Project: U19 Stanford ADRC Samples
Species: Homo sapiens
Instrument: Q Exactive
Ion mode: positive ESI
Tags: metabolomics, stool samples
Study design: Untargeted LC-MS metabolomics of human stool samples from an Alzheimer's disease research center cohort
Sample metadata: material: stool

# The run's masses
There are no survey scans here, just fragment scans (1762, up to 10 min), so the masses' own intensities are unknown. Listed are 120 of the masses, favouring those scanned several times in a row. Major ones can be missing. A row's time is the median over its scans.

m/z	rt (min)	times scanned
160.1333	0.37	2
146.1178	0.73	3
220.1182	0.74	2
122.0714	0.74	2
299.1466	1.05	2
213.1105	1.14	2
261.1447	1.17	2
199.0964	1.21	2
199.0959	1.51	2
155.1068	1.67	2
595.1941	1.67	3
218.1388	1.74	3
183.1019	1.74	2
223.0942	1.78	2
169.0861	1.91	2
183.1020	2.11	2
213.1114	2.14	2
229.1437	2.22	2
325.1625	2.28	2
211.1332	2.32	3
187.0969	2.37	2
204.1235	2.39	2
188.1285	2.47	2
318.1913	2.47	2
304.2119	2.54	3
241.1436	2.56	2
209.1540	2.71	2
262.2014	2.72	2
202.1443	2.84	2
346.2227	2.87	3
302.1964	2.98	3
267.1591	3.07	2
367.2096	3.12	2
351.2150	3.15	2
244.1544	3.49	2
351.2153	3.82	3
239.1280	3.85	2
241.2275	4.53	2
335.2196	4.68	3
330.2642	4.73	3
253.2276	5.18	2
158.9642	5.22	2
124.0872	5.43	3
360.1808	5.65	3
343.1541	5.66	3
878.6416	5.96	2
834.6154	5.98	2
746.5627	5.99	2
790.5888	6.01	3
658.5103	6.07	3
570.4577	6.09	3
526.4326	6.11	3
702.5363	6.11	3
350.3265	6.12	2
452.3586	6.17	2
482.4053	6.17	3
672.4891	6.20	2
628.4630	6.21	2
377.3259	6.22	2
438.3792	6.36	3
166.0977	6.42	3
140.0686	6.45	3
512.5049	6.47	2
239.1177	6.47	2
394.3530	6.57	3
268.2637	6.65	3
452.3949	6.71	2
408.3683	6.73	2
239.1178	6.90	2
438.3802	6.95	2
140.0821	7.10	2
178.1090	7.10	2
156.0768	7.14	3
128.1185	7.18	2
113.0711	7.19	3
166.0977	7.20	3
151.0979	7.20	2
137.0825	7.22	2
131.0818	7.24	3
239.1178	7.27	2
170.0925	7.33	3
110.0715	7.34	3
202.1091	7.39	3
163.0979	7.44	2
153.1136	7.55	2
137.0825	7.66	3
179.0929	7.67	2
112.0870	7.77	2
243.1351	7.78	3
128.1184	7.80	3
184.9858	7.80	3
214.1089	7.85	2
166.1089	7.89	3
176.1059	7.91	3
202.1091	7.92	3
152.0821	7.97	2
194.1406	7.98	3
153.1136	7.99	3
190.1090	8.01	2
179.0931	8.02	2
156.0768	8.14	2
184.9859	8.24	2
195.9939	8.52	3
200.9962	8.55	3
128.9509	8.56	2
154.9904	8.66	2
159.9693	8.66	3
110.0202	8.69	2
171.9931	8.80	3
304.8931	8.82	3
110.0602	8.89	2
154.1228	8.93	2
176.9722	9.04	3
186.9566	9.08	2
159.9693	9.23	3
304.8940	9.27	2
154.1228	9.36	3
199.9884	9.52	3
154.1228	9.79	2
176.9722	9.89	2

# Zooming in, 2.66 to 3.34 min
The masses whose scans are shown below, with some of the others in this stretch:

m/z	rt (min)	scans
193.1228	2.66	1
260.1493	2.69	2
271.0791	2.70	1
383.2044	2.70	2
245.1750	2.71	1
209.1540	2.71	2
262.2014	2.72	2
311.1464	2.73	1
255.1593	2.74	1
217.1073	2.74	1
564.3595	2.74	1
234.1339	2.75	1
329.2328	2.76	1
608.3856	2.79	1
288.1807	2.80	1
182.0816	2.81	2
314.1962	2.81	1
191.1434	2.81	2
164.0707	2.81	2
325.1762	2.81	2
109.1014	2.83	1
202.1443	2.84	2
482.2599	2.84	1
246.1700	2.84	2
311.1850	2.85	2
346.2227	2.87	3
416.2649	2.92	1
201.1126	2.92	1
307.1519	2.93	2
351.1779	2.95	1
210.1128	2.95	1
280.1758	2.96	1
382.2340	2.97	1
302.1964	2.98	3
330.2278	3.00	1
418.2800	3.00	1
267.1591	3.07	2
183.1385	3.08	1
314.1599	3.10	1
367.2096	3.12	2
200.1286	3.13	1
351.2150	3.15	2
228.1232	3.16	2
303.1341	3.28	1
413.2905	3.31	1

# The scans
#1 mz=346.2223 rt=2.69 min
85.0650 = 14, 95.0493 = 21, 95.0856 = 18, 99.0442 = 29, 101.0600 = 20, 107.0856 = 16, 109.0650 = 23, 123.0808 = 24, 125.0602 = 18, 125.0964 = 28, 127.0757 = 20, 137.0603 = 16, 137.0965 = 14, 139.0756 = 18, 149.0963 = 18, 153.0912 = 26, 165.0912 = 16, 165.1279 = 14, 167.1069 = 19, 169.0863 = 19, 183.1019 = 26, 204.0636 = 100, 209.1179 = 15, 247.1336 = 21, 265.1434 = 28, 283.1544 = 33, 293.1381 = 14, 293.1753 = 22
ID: Ion formula probably C17H32NO6+. Confidence 0.83.
Assigned peaks: m/z 293.1753 C17H25O4+ (loss of 2 H2O + NH3); m/z 283.1544 C15H23O5+; m/z 265.1434 C15H21O4+; m/z 247.1336 C15H19O3+; m/z 183.1019 C10H15O3+; m/z 169.0863 C9H13O3+; m/z 167.1069 C10H15O2+; m/z 165.1279 C11H17O+; m/z 165.0912 C10H13O2+; m/z 153.0912 C9H13O2+; m/z 149.0963 C10H13O+; m/z 139.0756 C8H11O2+; m/z 137.0965 C9H13O+; m/z 137.0603 C8H9O2+; m/z 127.0757 C7H11O2+; m/z 125.0964 C8H13O+; m/z 125.0602 C7H9O2+; m/z 123.0808 C8H11O+; m/z 109.0650 C7H9O+; m/z 107.0856 C8H11+; m/z 101.0600 C5H9O2+; m/z 99.0442 C5H7O2+; m/z 95.0856 C7H11+; m/z 95.0493 C6H7O+; m/z 85.0650 C5H9O+

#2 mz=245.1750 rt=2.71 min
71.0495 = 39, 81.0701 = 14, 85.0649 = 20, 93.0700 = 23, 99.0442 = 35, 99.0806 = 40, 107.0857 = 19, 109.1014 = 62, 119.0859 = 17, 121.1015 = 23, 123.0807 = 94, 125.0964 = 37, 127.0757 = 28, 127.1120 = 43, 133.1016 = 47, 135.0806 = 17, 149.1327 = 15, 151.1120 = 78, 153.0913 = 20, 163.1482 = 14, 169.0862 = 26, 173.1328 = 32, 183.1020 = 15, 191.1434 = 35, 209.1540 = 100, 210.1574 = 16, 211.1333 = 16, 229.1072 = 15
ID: C13H25O4+; most likely C13H24O4 as [M+H]+. No structure assigned. Confidence 0.94.
Assigned peaks: m/z 211.1333 C12H19O3+; m/z 209.1540 C13H21O2+ (loss of 2 H2O); m/z 191.1434 C13H19O+ (loss of 3 H2O); m/z 183.1020 C10H15O3+; m/z 173.1328 C13H17+; m/z 163.1482 C12H19+; m/z 151.1120 C10H15O+; m/z 149.1327 C11H17+; m/z 133.1016 C10H13+; m/z 127.1120 C8H15O+; m/z 127.0757 C7H11O2+; m/z 125.0964 C8H13O+; m/z 123.0807 C8H11O+; m/z 121.1015 C9H13+; m/z 119.0859 C9H11+; m/z 109.1014 C8H13+; m/z 107.0857 C8H11+; m/z 99.0806 C6H11O+; m/z 99.0442 C5H7O2+; m/z 93.0700 C7H9+; m/z 85.0649 C5H9O+; m/z 81.0701 C6H9+; m/z 71.0495 C4H7O+

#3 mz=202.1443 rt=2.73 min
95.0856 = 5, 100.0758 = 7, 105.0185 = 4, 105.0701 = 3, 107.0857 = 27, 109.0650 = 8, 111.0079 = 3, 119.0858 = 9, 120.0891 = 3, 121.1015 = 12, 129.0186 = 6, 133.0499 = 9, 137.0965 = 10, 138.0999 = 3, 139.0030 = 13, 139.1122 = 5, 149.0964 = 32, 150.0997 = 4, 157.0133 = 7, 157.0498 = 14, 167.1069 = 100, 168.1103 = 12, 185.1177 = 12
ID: C10H20NO3+; most likely C10H16O3 as [M+NH4]+. No structure assigned. Confidence 0.95. Class: Lactones.
Chance of each structure for C10H16O3 [M+NH4]+: 0.17 CC(=O)CCCCC1CCC(=O)O1 (in silico); 0.03 CC(=O)CCC1CC(=O)OC1(C)C; 0.03 6,6-dimethyl-5-(2-oxopropyl)oxan-2-one, CC(=O)CC1CCC(=O)OC1(C)C; 0.77 something else
Assigned peaks: m/z 185.1177 C10H17O3+ (loss of NH3); m/z 167.1069 C10H15O2+ (loss of H2O + NH3); m/z 149.0964 C10H13O+ (loss of 2 H2O + NH3); m/z 139.1122 C9H15O+ (loss of CH5NO2); m/z 137.0965 C9H13O+; m/z 121.1015 C9H13+; m/z 119.0858 C9H11+; m/z 109.0650 C7H9O+; m/z 107.0857 C8H11+; m/z 95.0856 C7H11+

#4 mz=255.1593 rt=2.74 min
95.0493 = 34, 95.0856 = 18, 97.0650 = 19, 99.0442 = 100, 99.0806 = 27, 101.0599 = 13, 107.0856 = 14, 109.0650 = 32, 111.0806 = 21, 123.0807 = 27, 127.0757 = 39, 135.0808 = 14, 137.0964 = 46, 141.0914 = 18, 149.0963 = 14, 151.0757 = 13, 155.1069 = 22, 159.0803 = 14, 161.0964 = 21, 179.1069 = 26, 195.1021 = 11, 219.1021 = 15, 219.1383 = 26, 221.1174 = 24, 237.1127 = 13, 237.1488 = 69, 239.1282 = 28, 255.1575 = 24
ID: Ion formula C14H23O4+; adduct and structure open. Confidence 0.94.
Assigned peaks: m/z 255.1575 C14H23O4+ (precursor); m/z 239.1282 C13H19O4+ (loss of CH4); m/z 237.1488 C14H21O3+ (loss of H2O); m/z 221.1174 C13H17O3+; m/z 219.1383 C14H19O2+ (loss of 2 H2O); m/z 195.1021 C11H15O3+ (loss of C3H8O); m/z 179.1069 C11H15O2+ (loss of C3H8O2); m/z 161.0964 C11H13O+; m/z 159.0803 C11H11O+; m/z 155.1069 C9H15O2+; m/z 151.0757 C9H11O2+; m/z 149.0963 C10H13O+; m/z 141.0914 C8H13O2+; m/z 137.0964 C9H13O+; m/z 135.0808 C9H11O+; m/z 127.0757 C7H11O2+; m/z 123.0807 C8H11O+; m/z 111.0806 C7H11O+; m/z 109.0650 C7H9O+; m/z 107.0856 C8H11+; m/z 101.0599 C5H9O2+; m/z 99.0806 C6H11O+; m/z 99.0442 C5H7O2+; m/z 97.0650 C6H9O+; m/z 95.0856 C7H11+; m/z 95.0493 C6H7O+

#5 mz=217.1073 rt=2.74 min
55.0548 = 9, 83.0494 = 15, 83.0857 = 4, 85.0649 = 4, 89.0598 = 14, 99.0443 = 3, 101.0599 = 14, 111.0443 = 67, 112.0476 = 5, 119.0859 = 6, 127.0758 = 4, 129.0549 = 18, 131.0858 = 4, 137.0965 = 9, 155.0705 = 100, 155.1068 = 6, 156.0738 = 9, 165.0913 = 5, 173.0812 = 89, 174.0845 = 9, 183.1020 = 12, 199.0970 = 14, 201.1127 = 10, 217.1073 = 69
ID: Ion formula C10H17O5+; adduct and structure open. Confidence 0.99.
Assigned peaks: m/z 217.1073 C10H17O5+ (precursor); m/z 199.0970 C10H15O4+ (loss of H2O); m/z 173.0812 C8H13O4+ (loss of C2H4O); m/z 155.1068 C9H15O2+ (loss of CH2O3); m/z 155.0705 C8H11O3+ (loss of C2H6O2); m/z 137.0965 C9H13O+ (loss of CH4O4); m/z 129.0549 C6H9O3+ (loss of C4H8O2); m/z 127.0758 C7H11O2+ (loss of C3H6O3); m/z 119.0859 C9H11+; m/z 111.0443 C6H7O2+; m/z 101.0599 C5H9O2+; m/z 89.0598 C4H9O2+; m/z 85.0649 C5H9O+; m/z 83.0494 C5H7O+; m/z 55.0548 C4H7+

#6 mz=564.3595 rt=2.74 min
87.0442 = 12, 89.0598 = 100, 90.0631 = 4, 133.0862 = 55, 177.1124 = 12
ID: Level 2: dodecaethylene glycol | C24H50O13 | [M+NH4]+ | OCCOCCOCCOCCOCCOCCOCCOCCOCCOCCOCCOCCO. Class: Organic oxygen compounds / Organooxygen compounds.
Assigned peaks: m/z 177.1124 C8H17O4+ (*CCOCCOCCOCCO); m/z 133.0862 C6H13O3+ (*CCOCCOCCO); m/z 89.0598 C4H9O2+ (*CCOCCO); m/z 87.0442 C4H7O2+

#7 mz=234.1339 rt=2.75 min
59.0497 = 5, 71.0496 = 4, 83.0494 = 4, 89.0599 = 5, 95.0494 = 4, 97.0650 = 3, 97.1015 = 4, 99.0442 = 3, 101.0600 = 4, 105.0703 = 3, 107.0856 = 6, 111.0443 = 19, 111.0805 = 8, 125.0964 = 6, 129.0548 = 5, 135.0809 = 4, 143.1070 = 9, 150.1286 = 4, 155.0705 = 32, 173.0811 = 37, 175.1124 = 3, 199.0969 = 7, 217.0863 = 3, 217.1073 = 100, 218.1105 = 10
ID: Ion formula C10H20NO5+; adduct and structure open. Confidence 1.00.
Assigned peaks: m/z 217.1073 C10H17O5+ (loss of NH3); m/z 199.0969 C10H15O4+ (loss of H2O + NH3); m/z 173.0811 C8H13O4+ (loss of C2H7NO); m/z 155.0705 C8H11O3+; m/z 143.1070 C8H15O2+ (loss of C2H5NO3); m/z 129.0548 C6H9O3+; m/z 125.0964 C8H13O+; m/z 111.0805 C7H11O+; m/z 111.0443 C6H7O2+; m/z 107.0856 C8H11+; m/z 95.0494 C6H7O+; m/z 89.0599 C4H9O2+; m/z 83.0494 C5H7O+; m/z 71.0496 C4H7O+; m/z 59.0497 C3H7O+

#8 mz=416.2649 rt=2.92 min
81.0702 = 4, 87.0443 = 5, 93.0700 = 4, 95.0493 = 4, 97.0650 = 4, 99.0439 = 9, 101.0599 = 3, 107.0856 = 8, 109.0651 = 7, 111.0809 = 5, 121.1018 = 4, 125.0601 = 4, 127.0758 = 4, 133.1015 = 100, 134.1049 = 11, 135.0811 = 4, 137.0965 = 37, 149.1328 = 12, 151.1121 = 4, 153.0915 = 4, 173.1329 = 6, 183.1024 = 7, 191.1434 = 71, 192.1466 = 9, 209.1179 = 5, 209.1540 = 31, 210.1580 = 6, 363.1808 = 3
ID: Ion formula probably C21H38NO7+. Confidence 0.76.
Assigned peaks: m/z 209.1540 C13H21O2+; m/z 209.1179 C12H17O3+; m/z 191.1434 C13H19O+; m/z 183.1024 C10H15O3+; m/z 173.1329 C13H17+; m/z 153.0915 C9H13O2+; m/z 149.1328 C11H17+; m/z 137.0965 C9H13O+; m/z 135.0811 C9H11O+; m/z 133.1015 C10H13+; m/z 121.1018 C9H13+; m/z 111.0809 C7H11O+; m/z 109.0651 C7H9O+; m/z 107.0856 C8H11+; m/z 99.0439 C5H7O2+; m/z 97.0650 C6H9O+; m/z 95.0493 C6H7O+; m/z 93.0700 C7H9+; m/z 87.0443 C4H7O2+

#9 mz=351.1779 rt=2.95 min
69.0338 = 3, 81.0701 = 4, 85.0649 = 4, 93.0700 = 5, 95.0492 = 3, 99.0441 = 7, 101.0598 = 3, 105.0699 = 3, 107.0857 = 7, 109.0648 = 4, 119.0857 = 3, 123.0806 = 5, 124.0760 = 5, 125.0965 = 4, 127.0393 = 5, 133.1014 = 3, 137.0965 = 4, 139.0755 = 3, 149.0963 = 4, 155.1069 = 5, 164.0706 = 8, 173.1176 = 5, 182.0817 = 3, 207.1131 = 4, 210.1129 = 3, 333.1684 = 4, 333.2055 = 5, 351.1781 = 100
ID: C17H28NaO6+; most likely C17H28O6 as [M+Na]+. No structure assigned. This scan alone may not settle the call. Confidence 0.74.
Assigned peaks: m/z 351.1781 C17H28NaO6+ (precursor); m/z 333.1684 C17H26NaO5+ (loss of H2O); m/z 173.1176 C9H17O3+; m/z 155.1069 C9H15O2+; m/z 149.0963 C10H13O+; m/z 139.0755 C8H11O2+; m/z 137.0965 C9H13O+; m/z 133.1014 C10H13+; m/z 127.0393 C6H7O3+; m/z 125.0965 C8H13O+; m/z 123.0806 C8H11O+; m/z 119.0857 C9H11+; m/z 109.0648 C7H9O+; m/z 107.0857 C8H11+; m/z 105.0699 C8H9+; m/z 101.0598 C5H9O2+; m/z 99.0441 C5H7O2+; m/z 95.0492 C6H7O+; m/z 93.0700 C7H9+; m/z 85.0649 C5H9O+; m/z 81.0701 C6H9+; m/z 69.0338 C4H5O+

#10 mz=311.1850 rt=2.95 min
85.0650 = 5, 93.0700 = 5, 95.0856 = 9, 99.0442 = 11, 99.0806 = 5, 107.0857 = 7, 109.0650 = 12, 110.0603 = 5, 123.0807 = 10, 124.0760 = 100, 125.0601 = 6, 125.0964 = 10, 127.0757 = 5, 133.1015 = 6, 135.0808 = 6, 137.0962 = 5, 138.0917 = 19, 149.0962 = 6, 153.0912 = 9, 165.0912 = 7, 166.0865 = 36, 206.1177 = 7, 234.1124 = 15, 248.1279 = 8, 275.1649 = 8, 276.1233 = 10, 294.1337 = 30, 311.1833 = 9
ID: Ion formula probably C17H27O5+. This scan alone may not settle the call. Much of the strong signal is not assigned to this ion.

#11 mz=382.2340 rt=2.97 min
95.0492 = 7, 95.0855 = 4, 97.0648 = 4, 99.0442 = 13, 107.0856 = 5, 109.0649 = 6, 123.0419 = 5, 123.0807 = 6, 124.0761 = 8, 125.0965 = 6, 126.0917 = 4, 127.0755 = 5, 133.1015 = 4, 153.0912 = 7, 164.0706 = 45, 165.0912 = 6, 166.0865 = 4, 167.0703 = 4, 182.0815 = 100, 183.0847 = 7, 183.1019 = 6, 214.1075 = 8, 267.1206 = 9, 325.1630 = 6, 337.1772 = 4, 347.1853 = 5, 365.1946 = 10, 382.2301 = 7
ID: Ion formula probably C19H32N3O5+. Confidence 0.60.
Assigned peaks: m/z 382.2301 C19H32N3O5+ (precursor); m/z 337.1772 C17H25N2O5+ (loss of C2H7N); m/z 214.1075 C10H16NO4+; m/z 183.1019 C10H15O3+; m/z 182.0815 C9H12NO3+; m/z 166.0865 C9H12NO2+; m/z 165.0912 C10H13O2+; m/z 164.0706 C9H10NO2+; m/z 153.0912 C9H13O2+; m/z 133.1015 C10H13+; m/z 127.0755 C7H11O2+; m/z 125.0965 C8H13O+; m/z 124.0761 C7H10NO+; m/z 123.0807 C8H11O+; m/z 109.0649 C7H9O+; m/z 107.0856 C8H11+; m/z 99.0442 C5H7O2+; m/z 97.0648 C6H9O+; m/z 95.0855 C7H11+; m/z 95.0492 C6H7O+

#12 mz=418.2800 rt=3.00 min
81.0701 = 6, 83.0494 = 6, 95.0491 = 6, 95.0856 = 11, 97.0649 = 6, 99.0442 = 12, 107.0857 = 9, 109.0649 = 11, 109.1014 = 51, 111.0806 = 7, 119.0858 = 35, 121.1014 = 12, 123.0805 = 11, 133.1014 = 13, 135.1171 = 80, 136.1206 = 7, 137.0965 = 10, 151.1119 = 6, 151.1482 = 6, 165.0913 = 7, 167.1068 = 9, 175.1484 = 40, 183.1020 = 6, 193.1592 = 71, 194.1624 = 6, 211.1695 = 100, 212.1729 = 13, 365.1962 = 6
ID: C21H40NO7+; most likely C21H36O7 as [M+NH4]+. No structure assigned. Confidence 0.88.
Assigned peaks: m/z 211.1695 C13H23O2+; m/z 193.1592 C13H21O+; m/z 183.1020 C10H15O3+; m/z 175.1484 C13H19+; m/z 167.1068 C10H15O2+; m/z 165.0913 C10H13O2+; m/z 151.1482 C11H19+; m/z 151.1119 C10H15O+; m/z 137.0965 C9H13O+; m/z 135.1171 C10H15+; m/z 133.1014 C10H13+; m/z 123.0805 C8H11O+; m/z 121.1014 C9H13+; m/z 119.0858 C9H11+; m/z 111.0806 C7H11O+; m/z 109.1014 C8H13+; m/z 109.0649 C7H9O+; m/z 107.0857 C8H11+; m/z 99.0442 C5H7O2+; m/z 97.0649 C6H9O+; m/z 95.0856 C7H11+; m/z 95.0491 C6H7O+; m/z 83.0494 C5H7O+; m/z 81.0701 C6H9+

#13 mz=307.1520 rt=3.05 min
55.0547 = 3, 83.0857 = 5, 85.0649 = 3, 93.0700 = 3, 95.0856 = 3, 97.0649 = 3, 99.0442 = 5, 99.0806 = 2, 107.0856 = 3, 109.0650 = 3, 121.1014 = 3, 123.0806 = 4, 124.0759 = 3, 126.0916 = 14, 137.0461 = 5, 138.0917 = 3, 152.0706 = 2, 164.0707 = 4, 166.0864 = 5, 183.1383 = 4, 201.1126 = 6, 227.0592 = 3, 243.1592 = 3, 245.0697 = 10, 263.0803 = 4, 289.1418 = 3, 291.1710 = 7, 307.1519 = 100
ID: Ion formula probably C15H24NaO5+. Confidence 0.78.
Assigned peaks: m/z 307.1519 C15H24NaO5+ (precursor); m/z 289.1418 C15H22NaO4+ (loss of H2O); m/z 243.1592 C13H23O4+ (loss of C2HNaO); m/z 201.1126 C10H17O4+; m/z 183.1383 C11H19O2+; m/z 123.0806 C8H11O+; m/z 121.1014 C9H13+; m/z 109.0650 C7H9O+; m/z 107.0856 C8H11+; m/z 99.0806 C6H11O+; m/z 99.0442 C5H7O2+; m/z 97.0649 C6H9O+; m/z 95.0856 C7H11+; m/z 93.0700 C7H9+; m/z 85.0649 C5H9O+; m/z 83.0857 C6H11+; m/z 55.0547 C4H7+

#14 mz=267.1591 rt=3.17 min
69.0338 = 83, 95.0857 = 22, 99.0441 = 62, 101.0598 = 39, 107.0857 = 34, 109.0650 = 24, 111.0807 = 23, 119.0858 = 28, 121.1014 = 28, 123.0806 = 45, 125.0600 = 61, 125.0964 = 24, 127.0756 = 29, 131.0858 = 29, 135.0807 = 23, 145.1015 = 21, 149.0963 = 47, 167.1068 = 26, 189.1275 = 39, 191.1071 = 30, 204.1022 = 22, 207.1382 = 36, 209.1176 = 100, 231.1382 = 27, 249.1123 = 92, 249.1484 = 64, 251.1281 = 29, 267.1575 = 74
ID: Neutral losses: H2O to 249.1484, 2 H2O to 231.1382, C2H4O2 to 207.1382, C6H10O4 to 121.1014. Low-mass fragments fit 149.0963 C10H13O+, 145.1015 C11H13+, 135.0807 C9H11O+, 131.0858 C10H11+, 127.0756 C7H11O2+, 125.0964 C8H13O+, 125.0600 C7H9O2+, 123.0806 C8H11O+, 121.1014 C9H13+, 119.0858 C9H11+, 111.0807 C7H11O+, 109.0650 C7H9O+, 107.0857 C8H11+, 101.0598 C5H9O2+, 99.0441 C5H7O2+, 95.0857 C7H11+, 69.0338 C4H5O+.

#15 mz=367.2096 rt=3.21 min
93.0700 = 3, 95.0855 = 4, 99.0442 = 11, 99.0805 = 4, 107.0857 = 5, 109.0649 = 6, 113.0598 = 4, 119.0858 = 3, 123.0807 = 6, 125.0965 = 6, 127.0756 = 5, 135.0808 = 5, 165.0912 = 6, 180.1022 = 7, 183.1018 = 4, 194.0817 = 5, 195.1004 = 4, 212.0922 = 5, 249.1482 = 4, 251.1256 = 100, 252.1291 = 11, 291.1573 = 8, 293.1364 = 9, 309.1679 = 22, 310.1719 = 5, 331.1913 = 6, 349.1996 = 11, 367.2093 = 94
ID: Likely magnesium adduct ion: MgC16H36O5Cl+. Confidence 0.67.

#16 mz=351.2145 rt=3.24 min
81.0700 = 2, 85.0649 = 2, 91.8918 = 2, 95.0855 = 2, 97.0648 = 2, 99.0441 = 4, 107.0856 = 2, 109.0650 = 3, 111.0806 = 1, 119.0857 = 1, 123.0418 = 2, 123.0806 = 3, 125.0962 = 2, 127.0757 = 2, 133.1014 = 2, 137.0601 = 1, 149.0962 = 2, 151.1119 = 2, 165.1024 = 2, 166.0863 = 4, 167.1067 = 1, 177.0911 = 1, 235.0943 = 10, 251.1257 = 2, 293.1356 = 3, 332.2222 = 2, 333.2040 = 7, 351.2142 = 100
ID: Ion formula probably C18H32NaO5+. Confidence 0.61.
Assigned peaks: m/z 351.2142 C18H32NaO5+ (precursor); m/z 333.2040 C18H30NaO4+ (loss of H2O); m/z 293.1356 C14H22NaO5+ (loss of C4H10); m/z 251.1257 C12H20NaO4+; m/z 235.0943 C11H16NaO4+; m/z 177.0911 C11H13O2+; m/z 167.1067 C10H15O2+; m/z 151.1119 C10H15O+; m/z 149.0962 C10H13O+; m/z 137.0601 C8H9O2+; m/z 133.1014 C10H13+; m/z 127.0757 C7H11O2+; m/z 125.0962 C8H13O+; m/z 123.0806 C8H11O+; m/z 123.0418 C5H8NaO2+; m/z 119.0857 C9H11+; m/z 111.0806 C7H11O+; m/z 109.0650 C7H9O+; m/z 107.0856 C8H11+; m/z 99.0441 C5H7O2+; m/z 97.0648 C6H9O+; m/z 95.0855 C7H11+; m/z 85.0649 C5H9O+; m/z 81.0700 C6H9+

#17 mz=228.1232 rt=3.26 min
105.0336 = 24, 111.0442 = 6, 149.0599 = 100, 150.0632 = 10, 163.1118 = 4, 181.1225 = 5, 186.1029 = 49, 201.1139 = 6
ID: [M+NH4]+ of C11H14O4, probably 2-(2-Hydroxyethoxy)ethyl benzoate, O=C(OCCOCCO)c1ccccc1. Confidence 0.78. Class: Benzene and substituted derivatives.
Chance of each structure for C11H14O4 [M+NH4]+: 0.78 2-(2-Hydroxyethoxy)ethyl benzoate, O=C(OCCOCCO)c1ccccc1; 0.22 something else
Assigned peaks: m/z 149.0599 C9H9O2+ (*CCOC(=O)c1ccccc1); m/z 111.0442 C6H7O2+; m/z 105.0336 C7H5O+ benzoyl

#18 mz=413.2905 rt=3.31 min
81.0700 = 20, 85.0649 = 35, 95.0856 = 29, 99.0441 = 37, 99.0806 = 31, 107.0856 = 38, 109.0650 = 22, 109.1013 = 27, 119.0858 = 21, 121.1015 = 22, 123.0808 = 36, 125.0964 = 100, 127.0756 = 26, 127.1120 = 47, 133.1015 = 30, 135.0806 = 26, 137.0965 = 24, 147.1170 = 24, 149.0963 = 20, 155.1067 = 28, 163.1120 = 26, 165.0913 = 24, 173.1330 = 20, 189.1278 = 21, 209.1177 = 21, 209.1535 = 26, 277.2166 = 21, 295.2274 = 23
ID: Ion formula probably C23H41O6+. Confidence 0.64.
Assigned peaks: m/z 295.2274 C18H31O3+; m/z 277.2166 C18H29O2+; m/z 209.1535 C13H21O2+; m/z 209.1177 C12H17O3+; m/z 189.1278 C13H17O+; m/z 173.1330 C13H17+; m/z 165.0913 C10H13O2+; m/z 163.1120 C11H15O+; m/z 155.1067 C9H15O2+; m/z 149.0963 C10H13O+; m/z 147.1170 C11H15+; m/z 137.0965 C9H13O+; m/z 135.0806 C9H11O+; m/z 133.1015 C10H13+; m/z 127.1120 C8H15O+; m/z 127.0756 C7H11O2+; m/z 125.0964 C8H13O+; m/z 123.0808 C8H11O+; m/z 121.1015 C9H13+; m/z 119.0858 C9H11+; m/z 109.1013 C8H13+; m/z 109.0650 C7H9O+; m/z 107.0856 C8H11+; m/z 99.0806 C6H11O+; m/z 99.0441 C5H7O2+; m/z 95.0856 C7H11+; m/z 85.0649 C5H9O+; m/z 81.0700 C6H9+

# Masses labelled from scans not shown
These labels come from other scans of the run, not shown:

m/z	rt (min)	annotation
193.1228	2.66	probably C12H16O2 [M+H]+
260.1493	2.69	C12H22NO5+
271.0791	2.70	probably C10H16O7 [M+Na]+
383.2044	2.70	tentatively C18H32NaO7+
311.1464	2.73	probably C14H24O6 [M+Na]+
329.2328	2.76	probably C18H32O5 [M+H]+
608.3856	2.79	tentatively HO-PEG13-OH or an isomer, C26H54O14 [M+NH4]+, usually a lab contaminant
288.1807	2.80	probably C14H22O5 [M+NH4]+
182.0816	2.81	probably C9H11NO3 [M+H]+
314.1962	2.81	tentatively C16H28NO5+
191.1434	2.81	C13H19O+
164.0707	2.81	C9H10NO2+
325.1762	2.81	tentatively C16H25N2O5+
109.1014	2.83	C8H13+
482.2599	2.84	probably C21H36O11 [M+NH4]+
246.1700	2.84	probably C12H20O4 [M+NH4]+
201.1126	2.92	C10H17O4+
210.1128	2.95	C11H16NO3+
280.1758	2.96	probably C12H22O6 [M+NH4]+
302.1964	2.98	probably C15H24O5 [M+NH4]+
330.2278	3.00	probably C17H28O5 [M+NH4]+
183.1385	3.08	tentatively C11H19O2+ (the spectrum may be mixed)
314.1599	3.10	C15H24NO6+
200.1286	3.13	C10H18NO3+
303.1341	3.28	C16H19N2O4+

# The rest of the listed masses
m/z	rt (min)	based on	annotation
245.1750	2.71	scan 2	probably C13H24O4 [M+H]+
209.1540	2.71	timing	probably [M+H-2H2O]+ of the molecule that gives 245.1750 (C13H24O4)
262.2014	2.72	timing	probably [M+NH4]+ of the molecule that gives 245.1750 (C13H24O4)
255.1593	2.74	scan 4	C14H23O4+
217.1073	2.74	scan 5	C10H17O5+
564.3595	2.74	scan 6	putatively dodecaethylene glycol, C24H50O13 [M+NH4]+, usually a lab contaminant
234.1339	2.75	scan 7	C10H20NO5+
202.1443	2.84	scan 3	probably C10H16O3 [M+NH4]+
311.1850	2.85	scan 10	tentatively C17H27O5+ (the spectrum may be mixed)
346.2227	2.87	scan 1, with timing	probably [M+NH4]+ of the molecule that gives 351.1779 (C17H28O6)
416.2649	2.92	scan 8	tentatively C21H38NO7+
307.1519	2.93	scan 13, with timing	probably [M+Na]+ of the molecule that gives 302.1964 (C15H24O5)
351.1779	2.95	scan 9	probably C17H28O6 [M+Na]+
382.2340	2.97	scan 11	tentatively C19H32N3O5+
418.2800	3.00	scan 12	probably C21H36O7 [M+NH4]+
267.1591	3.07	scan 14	no label
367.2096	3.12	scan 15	probably a magnesium adduct ion
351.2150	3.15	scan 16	tentatively C18H32NaO5+
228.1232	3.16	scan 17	likely 2-(2-Hydroxyethoxy)ethyl benzoate, C11H14O4 [M+NH4]+, usually a lab contaminant
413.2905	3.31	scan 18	tentatively C23H41O6+

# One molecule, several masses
- At 2.71 min, 3 masses probably come from one molecule, C13H24O4: 245.1750 [M+H]+, 262.2014 [M+NH4]+ and 209.1540 [M+H-2H2O]+.
- At 2.95 min, 2 masses probably come from one molecule, C17H28O6: 351.1779 [M+Na]+ and 346.2227 [M+NH4]+.
- At 2.98 min, 2 masses probably come from one molecule, C15H24O5: 302.1964 [M+NH4]+ and 307.1519 [M+Na]+.